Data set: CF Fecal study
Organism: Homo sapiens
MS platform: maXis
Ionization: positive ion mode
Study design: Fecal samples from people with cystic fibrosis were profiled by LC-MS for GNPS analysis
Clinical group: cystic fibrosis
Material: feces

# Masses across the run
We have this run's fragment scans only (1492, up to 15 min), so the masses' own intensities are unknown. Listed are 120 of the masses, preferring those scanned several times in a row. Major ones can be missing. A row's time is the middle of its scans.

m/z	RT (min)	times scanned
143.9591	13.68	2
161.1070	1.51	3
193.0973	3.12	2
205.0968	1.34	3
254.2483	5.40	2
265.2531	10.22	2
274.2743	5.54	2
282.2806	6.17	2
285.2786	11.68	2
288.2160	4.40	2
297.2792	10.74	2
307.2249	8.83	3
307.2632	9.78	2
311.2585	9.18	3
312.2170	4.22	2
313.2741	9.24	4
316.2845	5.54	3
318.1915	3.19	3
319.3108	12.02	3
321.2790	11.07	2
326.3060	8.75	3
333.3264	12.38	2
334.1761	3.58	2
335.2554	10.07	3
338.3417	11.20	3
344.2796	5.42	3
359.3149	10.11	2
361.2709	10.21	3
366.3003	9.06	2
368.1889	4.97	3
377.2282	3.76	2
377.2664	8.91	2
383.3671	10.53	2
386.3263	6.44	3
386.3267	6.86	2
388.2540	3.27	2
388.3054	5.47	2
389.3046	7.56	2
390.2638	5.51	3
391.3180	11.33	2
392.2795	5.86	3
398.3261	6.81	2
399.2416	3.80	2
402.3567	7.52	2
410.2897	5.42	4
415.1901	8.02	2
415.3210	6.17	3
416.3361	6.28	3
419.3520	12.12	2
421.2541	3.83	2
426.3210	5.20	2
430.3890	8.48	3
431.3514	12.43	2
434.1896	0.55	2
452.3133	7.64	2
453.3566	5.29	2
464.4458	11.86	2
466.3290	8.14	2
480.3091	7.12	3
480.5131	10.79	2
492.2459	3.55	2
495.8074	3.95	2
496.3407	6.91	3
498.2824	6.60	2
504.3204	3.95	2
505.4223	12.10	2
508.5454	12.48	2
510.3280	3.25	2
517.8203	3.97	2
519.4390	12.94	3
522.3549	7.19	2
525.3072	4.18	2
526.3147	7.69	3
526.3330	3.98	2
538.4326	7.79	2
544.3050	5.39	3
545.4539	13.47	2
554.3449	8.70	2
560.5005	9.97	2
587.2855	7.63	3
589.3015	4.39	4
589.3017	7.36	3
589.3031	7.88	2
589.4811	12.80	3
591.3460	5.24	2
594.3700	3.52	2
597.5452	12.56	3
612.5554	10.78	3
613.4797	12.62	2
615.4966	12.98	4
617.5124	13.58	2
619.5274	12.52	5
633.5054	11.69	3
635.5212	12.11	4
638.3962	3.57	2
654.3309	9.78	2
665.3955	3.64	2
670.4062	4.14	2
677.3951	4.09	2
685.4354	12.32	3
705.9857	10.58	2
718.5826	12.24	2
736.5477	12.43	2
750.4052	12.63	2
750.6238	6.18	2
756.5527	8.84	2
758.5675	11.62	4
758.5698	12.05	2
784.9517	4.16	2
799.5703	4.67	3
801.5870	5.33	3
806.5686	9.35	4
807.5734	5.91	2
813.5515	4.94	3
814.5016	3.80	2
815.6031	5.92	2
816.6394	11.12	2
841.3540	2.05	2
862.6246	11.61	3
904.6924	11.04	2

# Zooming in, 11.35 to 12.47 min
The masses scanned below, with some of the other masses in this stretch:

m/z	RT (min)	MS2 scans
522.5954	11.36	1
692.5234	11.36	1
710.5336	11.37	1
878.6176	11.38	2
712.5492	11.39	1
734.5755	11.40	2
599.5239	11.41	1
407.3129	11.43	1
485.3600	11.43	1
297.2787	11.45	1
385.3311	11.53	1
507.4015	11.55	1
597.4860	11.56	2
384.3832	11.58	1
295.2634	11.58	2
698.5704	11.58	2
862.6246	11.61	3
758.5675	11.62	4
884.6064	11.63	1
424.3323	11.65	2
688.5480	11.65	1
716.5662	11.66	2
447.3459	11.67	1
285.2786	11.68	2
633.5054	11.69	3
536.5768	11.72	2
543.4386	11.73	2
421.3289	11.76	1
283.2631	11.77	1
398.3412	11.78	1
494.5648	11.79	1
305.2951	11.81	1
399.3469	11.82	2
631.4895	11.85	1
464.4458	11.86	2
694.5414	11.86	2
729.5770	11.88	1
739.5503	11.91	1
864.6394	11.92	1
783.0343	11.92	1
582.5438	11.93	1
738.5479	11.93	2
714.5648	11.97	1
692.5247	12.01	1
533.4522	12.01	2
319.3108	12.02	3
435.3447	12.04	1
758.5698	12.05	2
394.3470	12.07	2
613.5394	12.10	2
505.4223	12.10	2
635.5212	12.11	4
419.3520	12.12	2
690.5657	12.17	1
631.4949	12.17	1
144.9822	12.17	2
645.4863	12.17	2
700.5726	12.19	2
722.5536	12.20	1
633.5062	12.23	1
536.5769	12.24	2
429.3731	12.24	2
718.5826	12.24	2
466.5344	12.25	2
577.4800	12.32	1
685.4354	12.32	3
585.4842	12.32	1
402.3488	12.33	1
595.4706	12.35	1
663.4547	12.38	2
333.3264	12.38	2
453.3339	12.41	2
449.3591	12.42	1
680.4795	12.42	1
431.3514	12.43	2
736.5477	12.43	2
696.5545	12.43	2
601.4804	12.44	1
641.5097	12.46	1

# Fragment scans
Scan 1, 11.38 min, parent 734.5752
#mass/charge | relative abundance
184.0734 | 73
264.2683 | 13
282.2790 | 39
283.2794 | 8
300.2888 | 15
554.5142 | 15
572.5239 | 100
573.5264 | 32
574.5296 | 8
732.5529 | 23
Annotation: Best formula C40H79NO10 as [M+H]+; not identified further.
Peak assignments:
  m/z 264.2683 C18H34N+
  m/z 282.2790 C18H36NO+
  m/z 300.2888 C18H38NO2+
  m/z 554.5142 C34H68NO4+
  m/z 572.5239 C34H70NO5+

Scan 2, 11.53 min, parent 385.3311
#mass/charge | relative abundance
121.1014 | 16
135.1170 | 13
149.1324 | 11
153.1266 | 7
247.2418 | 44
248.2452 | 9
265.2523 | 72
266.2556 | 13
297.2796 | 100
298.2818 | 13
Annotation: Level 3: related to the [M+H]+ ion of Methyl 12-hydroxyoctadecanoate, CCCCCCC(O)CCCCCCCCCCC(=O)OC, with +C4H6O (+70.0419 Da). Ion C23H45O4+, neutral C23H44O4. The link is tentative.
Peak assignments:
  m/z 121.1014 C9H13+
  m/z 135.1170 C10H15+
  m/z 149.1324 C11H17+
  m/z 153.1266 C10H17O+
  m/z 265.2523 C18H33O+
  m/z 297.2796 C19H37O2+

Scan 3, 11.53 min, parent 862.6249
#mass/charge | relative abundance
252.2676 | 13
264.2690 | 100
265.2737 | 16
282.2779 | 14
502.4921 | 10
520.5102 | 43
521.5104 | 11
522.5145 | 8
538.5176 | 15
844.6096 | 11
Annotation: [M+H]+ of Hex2Cer 18:1;O2/16:0, C46H87NO13; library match, given at the level the spectrum supports.
Peak assignments:
  m/z 252.2676 C17H34N+
  m/z 264.2690 C18H34N+
  m/z 282.2779 C18H36NO+
  m/z 520.5102 C34H66NO2+
  m/z 538.5176 C34H68NO3+

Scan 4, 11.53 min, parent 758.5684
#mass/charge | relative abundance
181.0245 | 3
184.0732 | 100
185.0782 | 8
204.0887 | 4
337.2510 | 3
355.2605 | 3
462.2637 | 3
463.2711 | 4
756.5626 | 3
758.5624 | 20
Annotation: Level 3: PC 34:2 | C42H80NO8P | [M+H]+.
Peak assignments:
  m/z 184.0732 C5H15NO4P+
  m/z 758.5624 precursor

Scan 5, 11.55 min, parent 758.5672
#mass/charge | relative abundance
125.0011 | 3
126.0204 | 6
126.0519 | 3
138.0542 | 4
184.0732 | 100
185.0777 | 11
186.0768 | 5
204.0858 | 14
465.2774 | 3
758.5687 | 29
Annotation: PC 34:2, C42H80NO8P, [M+H]+; phosphatidylcholine by its class-specific fragments.
Peak assignments:
  m/z 138.0542 C7H8NO2+
  m/z 184.0732 C5H15NO4P+
  m/z 204.0858 C8H14NO5+
  m/z 758.5687 precursor

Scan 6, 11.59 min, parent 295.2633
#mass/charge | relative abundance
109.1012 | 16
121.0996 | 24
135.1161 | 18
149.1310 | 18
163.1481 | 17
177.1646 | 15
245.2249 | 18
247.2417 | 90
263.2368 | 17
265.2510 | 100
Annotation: Composition C19H35O2+; not identified further. Estimated probability 0.99.
Peak assignments:
  m/z 109.1012 C8H13+
  m/z 135.1161 C10H15+
  m/z 149.1310 C11H17+
  m/z 163.1481 C12H19+
  m/z 177.1646 C13H21+
  m/z 245.2249 C18H29+
  m/z 247.2417 C18H31+
  m/z 263.2368 C18H31O+
  m/z 265.2510 C18H33O+
Chance of each structure for C19H36O3 [M+H-H2O]+:
  hydroxymethyl (Z)-octadec-9-enoate, CCCCCCCCC=CCCCCCCCC(=O)OCO 0.12
  other 0.88

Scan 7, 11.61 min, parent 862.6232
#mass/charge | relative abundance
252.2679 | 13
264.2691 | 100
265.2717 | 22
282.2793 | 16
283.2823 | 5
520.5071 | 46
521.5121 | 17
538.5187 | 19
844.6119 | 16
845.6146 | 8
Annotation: Lipid Hex2Cer 18:1;O2/16:0 (C46H87NO13, [M+H]+), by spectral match.
Peak assignments:
  m/z 252.2679 C17H34N+
  m/z 264.2691 C18H34N+
  m/z 282.2793 C18H36NO+
  m/z 520.5071 C34H66NO2+
  m/z 538.5187 C34H68NO3+
  m/z 844.6119 C46H86NO12+

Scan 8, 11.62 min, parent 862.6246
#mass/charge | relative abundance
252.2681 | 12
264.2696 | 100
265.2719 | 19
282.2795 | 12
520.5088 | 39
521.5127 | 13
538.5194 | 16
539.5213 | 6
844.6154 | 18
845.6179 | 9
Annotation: Hex2Cer 18:1;O2/16:0, C46H87NO13, [M+H]+ (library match).
Peak assignments:
  m/z 252.2681 C17H34N+
  m/z 264.2696 C18H34N+
  m/z 282.2795 C18H36NO+
  m/z 520.5088 C34H66NO2+
  m/z 538.5194 C34H68NO3+
  m/z 844.6154 C46H86NO12+

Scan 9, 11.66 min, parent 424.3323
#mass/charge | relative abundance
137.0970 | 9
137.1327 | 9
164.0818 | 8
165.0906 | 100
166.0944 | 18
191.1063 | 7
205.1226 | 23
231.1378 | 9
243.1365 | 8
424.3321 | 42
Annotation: Level 4: C29H44O2+.
Peak assignments:
  m/z 137.0970 C9H13O+
  m/z 137.1327 C10H17+
  m/z 165.0906 C10H13O2+
  m/z 191.1063 C12H15O2+
  m/z 205.1226 C13H17O2+
  m/z 231.1378 C15H19O2+
  m/z 243.1365 C16H19O2+
  m/z 424.3321 precursor

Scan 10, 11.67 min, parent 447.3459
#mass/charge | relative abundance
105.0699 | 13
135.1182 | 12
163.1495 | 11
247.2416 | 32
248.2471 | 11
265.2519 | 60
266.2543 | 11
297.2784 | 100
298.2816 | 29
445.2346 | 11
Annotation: C28H47O4+; most likely C28H46O4 as [M+H]+. No structure assigned. Estimated probability 0.96.
Peak assignments:
  m/z 105.0699 C8H9+
  m/z 247.2416 C18H31+
  m/z 265.2519 C18H33O+
  m/z 297.2784 C19H37O2+
Chance of each structure for C28H46O4 [M+H]+:
  CCCCCCCCCC(CCCCCCCC(=O)OC)OC(=O)CCc1ccccc1 (in silico) 0.08
  CCCCCCC(CCCCCCCCCCC(=O)OC)OC(=O)CCc1ccccc1 (in silico) 0.04
  other 0.88

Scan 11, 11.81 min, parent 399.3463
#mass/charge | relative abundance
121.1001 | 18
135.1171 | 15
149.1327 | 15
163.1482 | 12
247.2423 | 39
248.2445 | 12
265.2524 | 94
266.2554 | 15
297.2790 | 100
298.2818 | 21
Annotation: C24H47O4+; most likely C24H46O4 as [M+H]+. No structure assigned. Estimated probability 0.99. Likely class: Fatty Acyls.
Peak assignments:
  m/z 121.1001 C9H13+
  m/z 135.1171 C10H15+
  m/z 149.1327 C11H17+
  m/z 163.1482 C12H19+
  m/z 265.2524 C18H33O+
  m/z 297.2790 C19H37O2+

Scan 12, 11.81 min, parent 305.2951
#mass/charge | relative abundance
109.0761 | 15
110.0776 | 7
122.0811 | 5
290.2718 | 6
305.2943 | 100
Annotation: Composition C20H37N2+; not identified further. Estimated probability 0.99.
Peak assignments:
  m/z 109.0761 C6H9N2+
  m/z 290.2718 C19H34N2+•
  m/z 305.2943 precursor

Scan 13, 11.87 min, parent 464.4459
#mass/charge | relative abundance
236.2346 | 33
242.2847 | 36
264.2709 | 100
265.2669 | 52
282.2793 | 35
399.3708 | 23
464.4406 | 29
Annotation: Cer 30:1;O2, C30H59NO3, [M+H-H2O]+; ceramide by its class-specific fragments.
Peak assignments:
  m/z 242.2847 C16H36N+
  m/z 282.2793 C18H36NO+
  m/z 464.4406 precursor

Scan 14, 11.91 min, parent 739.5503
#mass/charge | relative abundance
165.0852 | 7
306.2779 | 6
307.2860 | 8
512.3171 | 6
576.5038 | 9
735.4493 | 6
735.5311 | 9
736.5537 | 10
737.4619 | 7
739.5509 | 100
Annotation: Tentative composition C40H77NNaO9+. What was isolated is the M+1 isotope of that ion.

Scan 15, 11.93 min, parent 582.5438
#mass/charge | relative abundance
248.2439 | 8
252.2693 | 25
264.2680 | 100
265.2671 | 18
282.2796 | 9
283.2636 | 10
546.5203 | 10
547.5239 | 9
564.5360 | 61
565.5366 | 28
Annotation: C36H72NO4+; most likely C36H71NO4 as [M+H]+. No structure assigned. Estimated probability 0.98.
Peak assignments:
  m/z 252.2693 C17H34N+
  m/z 264.2680 C18H34N+
  m/z 282.2796 C18H36NO+
  m/z 283.2636 C18H35O2+
  m/z 546.5203 C36H68NO2+
  m/z 564.5360 C36H70NO3+

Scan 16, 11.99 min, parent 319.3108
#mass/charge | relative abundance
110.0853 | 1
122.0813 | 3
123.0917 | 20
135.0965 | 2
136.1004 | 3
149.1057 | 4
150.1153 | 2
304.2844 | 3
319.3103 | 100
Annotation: Tentatively N,N-dimethyl-1-tetradecylpyridin-1-ium-4-amine, CCCCCCCCCCCCCC[n+]1ccc(N(C)C)cc1 or a related isomer (C21H39N2, [M]+). This scan alone may not settle the call. Estimated probability 0.68.
Peak assignments:
  m/z 123.0917 C7H11N2+
  m/z 136.1004 C8H12N2+•
  m/z 150.1153 C9H14N2+•
  m/z 319.3103 precursor

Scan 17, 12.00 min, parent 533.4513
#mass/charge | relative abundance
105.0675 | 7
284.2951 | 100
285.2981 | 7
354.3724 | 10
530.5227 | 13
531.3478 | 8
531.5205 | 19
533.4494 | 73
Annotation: Tentative composition C32H62NaO4+. Another ion of the same compound would help confirm this. Some main peaks are unassigned, so the spectrum may be mixed.

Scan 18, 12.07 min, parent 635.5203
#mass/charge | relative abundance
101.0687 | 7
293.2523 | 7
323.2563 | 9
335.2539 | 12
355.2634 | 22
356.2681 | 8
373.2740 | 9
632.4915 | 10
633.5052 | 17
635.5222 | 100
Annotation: Not annotated.

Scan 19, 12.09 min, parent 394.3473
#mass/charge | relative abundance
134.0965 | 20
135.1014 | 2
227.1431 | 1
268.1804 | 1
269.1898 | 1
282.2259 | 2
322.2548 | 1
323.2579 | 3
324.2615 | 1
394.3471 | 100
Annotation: [M+H]+ of C28H43N, probably DODPA, CC(C)(C)CC(C)(C)c1ccc(Nc2ccc(C(C)(C)CC(C)(C)C)cc2)cc1. This scan alone may not settle the call. Estimated probability 0.72.
Peak assignments:
  m/z 134.0965 C9H12N+
  m/z 322.2548 C23H32N+
  m/z 323.2579 C23H33N+•
  m/z 394.3471 precursor
Chance of each structure for C28H43N [M+H]+:
  DODPA, CC(C)(C)CC(C)(C)c1ccc(Nc2ccc(C(C)(C)CC(C)(C)C)cc2)cc1 0.72
  CCC(C)CC(C)(C)c1ccc(Nc2ccc(C(C)(C)CC(C)(C)C)cc2)cc1 0.07
  other 0.21

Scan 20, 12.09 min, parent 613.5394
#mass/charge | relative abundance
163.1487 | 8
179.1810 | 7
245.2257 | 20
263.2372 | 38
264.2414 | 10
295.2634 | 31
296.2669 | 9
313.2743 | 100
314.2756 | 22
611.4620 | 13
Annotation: Tentative composition C37H73O6+. Estimated probability 0.50.
Peak assignments:
  m/z 163.1487 C12H19+
  m/z 245.2257 C18H29+
  m/z 263.2372 C18H31O+
  m/z 295.2634 C19H35O2+
  m/z 313.2743 C19H37O3+

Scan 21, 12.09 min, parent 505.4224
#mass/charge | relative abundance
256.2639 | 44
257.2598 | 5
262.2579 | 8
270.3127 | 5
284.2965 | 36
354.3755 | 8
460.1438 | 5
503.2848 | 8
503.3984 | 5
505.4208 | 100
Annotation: Not annotated.

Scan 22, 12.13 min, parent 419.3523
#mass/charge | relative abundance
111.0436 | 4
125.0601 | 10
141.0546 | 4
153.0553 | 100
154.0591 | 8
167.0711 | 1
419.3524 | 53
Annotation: C27H47O3+; most likely C27H46O3 as [M+H]+. No structure assigned. Estimated probability 0.91.
Peak assignments:
  m/z 125.0601 C7H9O2+
  m/z 141.0546 C7H9O3+
  m/z 153.0553 C8H9O3+
  m/z 419.3524 precursor
Chance of each structure for C27H46O3 [M+H]+:
  CCCCCCCCCCCCCCCCCCCCC1=CC(=O)C=C(OC)C1=O (in silico) 0.08
  COc1c(O)cc(O)cc1CCC(C)CCCC(C)CCCC(C)CCC=C(C)C 0.04
  other 0.88

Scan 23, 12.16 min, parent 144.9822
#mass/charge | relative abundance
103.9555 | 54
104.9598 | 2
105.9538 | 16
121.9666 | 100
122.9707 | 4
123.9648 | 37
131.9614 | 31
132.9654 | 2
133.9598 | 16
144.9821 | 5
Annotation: Likely inorganic or metal-containing ion. Estimated probability 0.80.

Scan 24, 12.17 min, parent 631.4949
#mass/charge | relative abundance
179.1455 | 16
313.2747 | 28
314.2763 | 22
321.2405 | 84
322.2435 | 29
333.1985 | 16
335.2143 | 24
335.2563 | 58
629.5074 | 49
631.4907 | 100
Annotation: Unassigned.

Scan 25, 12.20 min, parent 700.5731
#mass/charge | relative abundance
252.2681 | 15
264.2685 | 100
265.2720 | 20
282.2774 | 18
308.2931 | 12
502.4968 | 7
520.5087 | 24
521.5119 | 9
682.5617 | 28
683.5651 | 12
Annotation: Lipid: HexCer 18:1;O2/16:0 (C40H77NO8, [M+H]+).
Peak assignments:
  m/z 252.2681 C17H34N+
  m/z 264.2685 C18H34N+
  m/z 282.2774 C18H36NO+
  m/z 308.2931 C20H38NO+
  m/z 502.4968 C34H64NO+
  m/z 520.5087 C34H66NO2+
  m/z 682.5617 C40H76NO7+

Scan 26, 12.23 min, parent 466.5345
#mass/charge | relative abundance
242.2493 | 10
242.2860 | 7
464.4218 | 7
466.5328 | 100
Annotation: Tentative composition C32H68N+. This scan alone may not settle the call.

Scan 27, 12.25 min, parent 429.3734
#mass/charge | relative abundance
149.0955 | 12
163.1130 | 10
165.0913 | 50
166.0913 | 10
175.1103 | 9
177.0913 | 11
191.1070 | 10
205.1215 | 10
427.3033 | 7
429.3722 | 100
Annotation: Composition C29H49O2+; not identified further. Estimated probability 0.98. Likely class: Prenol lipids.
Peak assignments:
  m/z 149.0955 C10H13O+
  m/z 165.0913 C10H13O2+
  m/z 175.1103 C12H15O+
  m/z 177.0913 C11H13O2+
  m/z 191.1070 C12H15O2+
  m/z 205.1215 C13H17O2+
  m/z 429.3722 precursor

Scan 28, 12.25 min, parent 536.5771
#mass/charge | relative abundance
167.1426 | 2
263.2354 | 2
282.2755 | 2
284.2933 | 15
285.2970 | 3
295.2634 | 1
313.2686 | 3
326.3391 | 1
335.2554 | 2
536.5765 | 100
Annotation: Tentatively N-octadecyloctadecanamide, CCCCCCCCCCCCCCCCCCNC(=O)CCCCCCCCCCCCCCCCC or a related isomer (C36H73NO, [M+H]+). Estimated probability 0.59.
Peak assignments:
  m/z 167.1426 C11H19O+
  m/z 284.2933 C18H38NO+
  m/z 326.3391 C21H44NO+
  m/z 536.5765 precursor

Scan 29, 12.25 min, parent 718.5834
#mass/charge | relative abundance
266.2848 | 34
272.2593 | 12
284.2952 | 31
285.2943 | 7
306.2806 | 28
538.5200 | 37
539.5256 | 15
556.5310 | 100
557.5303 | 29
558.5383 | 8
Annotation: Tentatively the lipid HexCer 34:0;O3 (C40H79NO9, [M+H]+). Estimated probability 0.56.
Peak assignments:
  m/z 266.2848 C18H36N+
  m/z 272.2593 C16H34NO2+
  m/z 284.2952 C18H38NO+
  m/z 306.2806 C20H36NO+
  m/z 538.5200 C34H68NO3+
  m/z 556.5310 C34H70NO4+
  m/z 557.5303 C38H69O2+

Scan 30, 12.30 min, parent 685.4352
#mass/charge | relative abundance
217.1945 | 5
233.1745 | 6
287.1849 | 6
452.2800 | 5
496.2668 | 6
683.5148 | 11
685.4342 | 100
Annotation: Tentative composition C42H63NaO4P+. Another ion of the same compound would help confirm this.

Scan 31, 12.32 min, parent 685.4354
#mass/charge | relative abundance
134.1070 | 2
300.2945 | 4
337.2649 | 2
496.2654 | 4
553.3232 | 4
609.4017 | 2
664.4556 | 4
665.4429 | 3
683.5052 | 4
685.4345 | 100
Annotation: Tentatively Tris(2,4-di-tert-butylphenyl)phosphate, CC(C)(C)c1ccc(OP(=O)(Oc2ccc(C(C)(C)C)cc2C(C)(C)C)Oc2ccc(C(C)(C)C)cc2C(C)(C)C)c(C(C)(C)C)c1 (C42H63O4P, [M+Na]+). Another ion of the same compound would help confirm this. Estimated probability 0.70.

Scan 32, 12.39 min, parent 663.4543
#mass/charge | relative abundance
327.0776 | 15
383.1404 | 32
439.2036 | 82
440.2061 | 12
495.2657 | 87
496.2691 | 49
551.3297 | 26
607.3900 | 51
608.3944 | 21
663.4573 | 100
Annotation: Comes out with scan 31, and the two masses fit one molecule, C42H63O4P, as [M+Na]+ there and [M+H]+ here. [M+H]+, C42H63O4P, CC(C)(C)c1ccc(OP(=O)(Oc2ccc(C(C)(C)C)cc2C(C)(C)C)Oc2ccc(C(C)(C)C)cc2C(C)(C)C)c(C(C)(C)C)c1, Tris(2,4-di-tert-butylphenyl)phosphate [level 2].
Peak assignments:
  m/z 383.1404 C22H24O4P+
  m/z 439.2036 C26H32O4P+
  m/z 495.2657 C30H40O4P+
  m/z 551.3297 C34H48O4P+
  m/z 607.3900 C38H56O4P+
  m/z 663.4573 precursor

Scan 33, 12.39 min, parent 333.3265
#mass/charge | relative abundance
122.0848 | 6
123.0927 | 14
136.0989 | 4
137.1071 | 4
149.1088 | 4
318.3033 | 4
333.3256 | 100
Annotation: Composition C22H41N2+; not identified further. Estimated probability 0.99.
Peak assignments:
  m/z 122.0848 C7H10N2+•
  m/z 123.0927 C7H11N2+
  m/z 136.0989 C8H12N2+•
  m/z 137.1071 C8H13N2+
  m/z 318.3033 C21H38N2+•
  m/z 333.3256 precursor

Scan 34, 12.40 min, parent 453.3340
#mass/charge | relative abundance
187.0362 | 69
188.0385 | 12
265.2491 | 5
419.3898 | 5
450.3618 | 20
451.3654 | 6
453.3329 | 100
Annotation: Composition C28H46NaO3+; not identified further. Another ion of the same compound would help confirm this. Estimated probability 0.94.
Peak assignments:
  m/z 187.0362 C9H8NaO3+
  m/z 265.2491 C16H34NaO+
  m/z 453.3329 precursor

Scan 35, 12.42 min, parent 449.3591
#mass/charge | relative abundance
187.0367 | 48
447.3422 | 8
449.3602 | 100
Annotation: Tentative composition C28H49O4+. Another ion of the same compound would help confirm this.

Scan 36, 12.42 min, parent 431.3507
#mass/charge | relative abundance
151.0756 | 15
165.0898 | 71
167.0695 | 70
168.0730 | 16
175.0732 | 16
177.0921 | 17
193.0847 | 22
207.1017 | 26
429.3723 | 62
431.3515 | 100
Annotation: Tentative composition C28H47O3+. Estimated probability 0.82.
Peak assignments:
  m/z 151.0756 C9H11O2+
  m/z 165.0898 C10H13O2+
  m/z 167.0695 C9H11O3+
  m/z 177.0921 C11H13O2+
  m/z 193.0847 C11H13O3+
  m/z 207.1017 C12H15O3+
  m/z 431.3515 precursor

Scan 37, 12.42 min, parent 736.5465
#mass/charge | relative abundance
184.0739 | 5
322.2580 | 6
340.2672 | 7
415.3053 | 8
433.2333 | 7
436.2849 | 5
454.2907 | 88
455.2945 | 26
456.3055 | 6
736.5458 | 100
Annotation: C44H75NNaO6+; most likely C44H75NO6 as [M+Na]+. No structure assigned. Estimated probability 0.93. Likely class: Steroids and steroid derivatives.
Peak assignments:
  m/z 322.2580 C16H36NO5+
  m/z 436.2849 C26H39NNaO3+
  m/z 454.2907 C26H41NNaO4+
  m/z 456.3055 C26H43NNaO4+
  m/z 736.5458 precursor
Chance of each structure for C44H75NO6 [M+Na]+:
  CCCCCCCCC=CCCCCCCCC(=O)OC1CCC2(C)C(CCC3C2CC(O)C2(C)C(C(C)CCC(=O)NCC(=O)O)CCC32)C1 (in silico) 0.08
  CCCCCCCCC=CCCCCCCCC(=O)OC1CC2C(CCC3CC(O)CCC32C)C2CCC(C(C)CCC(=O)NCC(=O)O)C12C (in silico) 0.05
  CCCCCCCCC=CCCCCCCCC(=O)OC1CC2CC(O)CCC2(C)C2CCC3(C)C(C(C)CCC(=O)NCC(=O)O)CCC3C12 (in silico) 0.03
  other 0.84

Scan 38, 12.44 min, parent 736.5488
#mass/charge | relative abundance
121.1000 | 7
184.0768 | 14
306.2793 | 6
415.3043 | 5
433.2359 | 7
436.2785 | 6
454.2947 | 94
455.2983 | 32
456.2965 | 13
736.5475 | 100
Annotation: C44H75NNaO6+; most likely C44H75NO6 as [M+Na]+. No structure assigned. Estimated probability 0.70. Likely class: Steroids and steroid derivatives. This scan alone may not settle the call.
Peak assignments:
  m/z 121.1000 C9H13+
  m/z 184.0768 C12H10NO+
  m/z 306.2793 C20H36NO+
  m/z 736.5475 precursor

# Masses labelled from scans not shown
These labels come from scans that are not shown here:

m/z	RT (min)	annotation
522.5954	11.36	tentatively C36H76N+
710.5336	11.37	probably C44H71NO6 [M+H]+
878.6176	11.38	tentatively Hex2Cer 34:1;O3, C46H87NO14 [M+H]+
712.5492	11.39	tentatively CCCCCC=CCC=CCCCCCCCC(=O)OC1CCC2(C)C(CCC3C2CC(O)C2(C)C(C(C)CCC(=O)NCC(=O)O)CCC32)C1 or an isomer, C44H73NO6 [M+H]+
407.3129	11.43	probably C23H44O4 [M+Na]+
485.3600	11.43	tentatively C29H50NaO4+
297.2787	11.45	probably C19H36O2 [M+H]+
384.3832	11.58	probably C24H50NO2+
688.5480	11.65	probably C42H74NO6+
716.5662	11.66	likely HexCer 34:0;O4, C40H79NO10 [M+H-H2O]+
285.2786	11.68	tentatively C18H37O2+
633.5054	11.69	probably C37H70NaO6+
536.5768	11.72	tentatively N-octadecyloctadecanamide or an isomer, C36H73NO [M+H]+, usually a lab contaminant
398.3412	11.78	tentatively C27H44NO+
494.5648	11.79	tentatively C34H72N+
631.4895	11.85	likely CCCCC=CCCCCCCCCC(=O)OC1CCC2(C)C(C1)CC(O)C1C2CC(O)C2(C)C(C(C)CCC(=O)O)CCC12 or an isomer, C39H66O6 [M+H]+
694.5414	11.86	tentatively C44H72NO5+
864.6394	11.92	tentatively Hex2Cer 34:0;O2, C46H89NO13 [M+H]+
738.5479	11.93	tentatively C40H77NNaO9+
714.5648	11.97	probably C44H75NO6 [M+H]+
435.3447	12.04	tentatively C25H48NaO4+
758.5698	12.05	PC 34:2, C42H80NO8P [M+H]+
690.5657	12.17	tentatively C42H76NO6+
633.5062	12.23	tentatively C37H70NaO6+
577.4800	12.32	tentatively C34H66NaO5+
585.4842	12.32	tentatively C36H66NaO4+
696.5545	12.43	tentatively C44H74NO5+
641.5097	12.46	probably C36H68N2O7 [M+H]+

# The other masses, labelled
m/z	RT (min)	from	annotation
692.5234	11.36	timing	probably [M+H-H2O]+ of the molecule that gives 710.5336 (C44H71NO6)
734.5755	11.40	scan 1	probably C40H79NO10 [M+H]+
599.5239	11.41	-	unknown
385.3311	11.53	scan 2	probably C23H44O4 [M+H]+
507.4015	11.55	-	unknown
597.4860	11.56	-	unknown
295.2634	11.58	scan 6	C19H35O2+
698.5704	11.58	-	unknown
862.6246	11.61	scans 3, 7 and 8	putatively Hex2Cer 18:1;O2/16:0, C46H87NO13 [M+H]+
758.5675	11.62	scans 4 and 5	PC 34:2, C42H80NO8P [M+H]+
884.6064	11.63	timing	probably [M+Na]+ of the molecule that gives 862.6246 (putatively Hex2Cer 18:1;O2/16:0)
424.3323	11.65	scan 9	C29H44O2+
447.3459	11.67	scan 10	probably C28H46O4 [M+H]+
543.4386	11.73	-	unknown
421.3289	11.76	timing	probably [M+Na]+ of the molecule that gives 399.3469 (C24H46O4)
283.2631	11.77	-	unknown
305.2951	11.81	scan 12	C20H37N2+
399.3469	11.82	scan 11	probably C24H46O4 [M+H]+
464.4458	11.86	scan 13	Cer 30:1;O2, C30H59NO3 [M+H-H2O]+
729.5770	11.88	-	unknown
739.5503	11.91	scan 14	perhaps an isotope peak of C40H77NNaO9+
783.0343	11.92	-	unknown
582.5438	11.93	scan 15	probably C36H71NO4 [M+H]+
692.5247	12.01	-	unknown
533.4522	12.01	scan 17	tentatively C32H62NaO4+ (the spectrum may be mixed)
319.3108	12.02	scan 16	tentatively N,N-dimethyl-1-tetradecylpyridin-1-ium-4-amine or an isomer, C21H39N2 [M]+, usually a lab contaminant
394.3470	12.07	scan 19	likely DODPA, C28H43N [M+H]+, usually a lab contaminant
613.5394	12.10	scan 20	tentatively C37H73O6+
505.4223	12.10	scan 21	unknown
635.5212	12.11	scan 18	unknown
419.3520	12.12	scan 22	probably C27H46O3 [M+H]+
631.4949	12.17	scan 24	unknown
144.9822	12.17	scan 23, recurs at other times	probably an inorganic or metal-containing ion (perhaps background, or a peak's tail)
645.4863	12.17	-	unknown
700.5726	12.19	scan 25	HexCer 18:1;O2/16:0, C40H77NO8 [M+H]+
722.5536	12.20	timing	probably [M+Na]+ of the molecule that gives 700.5726 (HexCer 18:1;O2/16:0)
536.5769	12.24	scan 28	tentatively N-octadecyloctadecanamide or an isomer, C36H73NO [M+H]+, usually a lab contaminant
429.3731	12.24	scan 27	C29H49O2+
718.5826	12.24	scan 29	tentatively HexCer 34:0;O3, C40H79NO9 [M+H]+
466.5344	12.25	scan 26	tentatively C32H68N+
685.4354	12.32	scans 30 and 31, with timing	probably [M+Na]+ of the molecule that gives 663.4547 (putatively Tris(2,4-di-tert-butylphenyl)phosphate), usually a lab contaminant
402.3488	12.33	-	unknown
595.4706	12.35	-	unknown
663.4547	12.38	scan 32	putatively Tris(2,4-di-tert-butylphenyl)phosphate, C42H63O4P [M+H]+, usually a lab contaminant
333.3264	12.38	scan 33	C22H41N2+
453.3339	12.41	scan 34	probably C28H46NaO3+
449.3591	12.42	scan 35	tentatively C28H49O4+
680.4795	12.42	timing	probably [M+NH4]+ of the molecule that gives 663.4547 (putatively Tris(2,4-di-tert-butylphenyl)phosphate), usually a lab contaminant
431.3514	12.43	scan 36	tentatively C28H47O3+
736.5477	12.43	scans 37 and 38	probably C44H75NO6 [M+Na]+
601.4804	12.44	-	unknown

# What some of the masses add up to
- At 11.37 min, 2 masses probably come from one molecule, C44H71NO6: 710.5336 [M+H]+ and 692.5234 [M+H-H2O]+.
- At 11.61 min, 2 masses probably come from one molecule, putatively Hex2Cer 18:1;O2/16:0 (C46H87NO13): 862.6246 [M+H]+ and 884.6064 [M+Na]+.
- At 11.82 min, 2 masses probably come from one molecule, C24H46O4: 399.3469 [M+H]+ and 421.3289 [M+Na]+.
- At 12.19 min, 2 masses probably come from one molecule, HexCer 18:1;O2/16:0 (C40H77NO8): 700.5726 [M+H]+ and 722.5536 [M+Na]+.
- At 12.38 min, 3 masses probably come from one molecule, putatively Tris(2,4-di-tert-butylphenyl)phosphate (C42H63O4P), usually a lab contaminant: 663.4547 [M+H]+, 685.4354 [M+Na]+ and 680.4795 [M+NH4]+.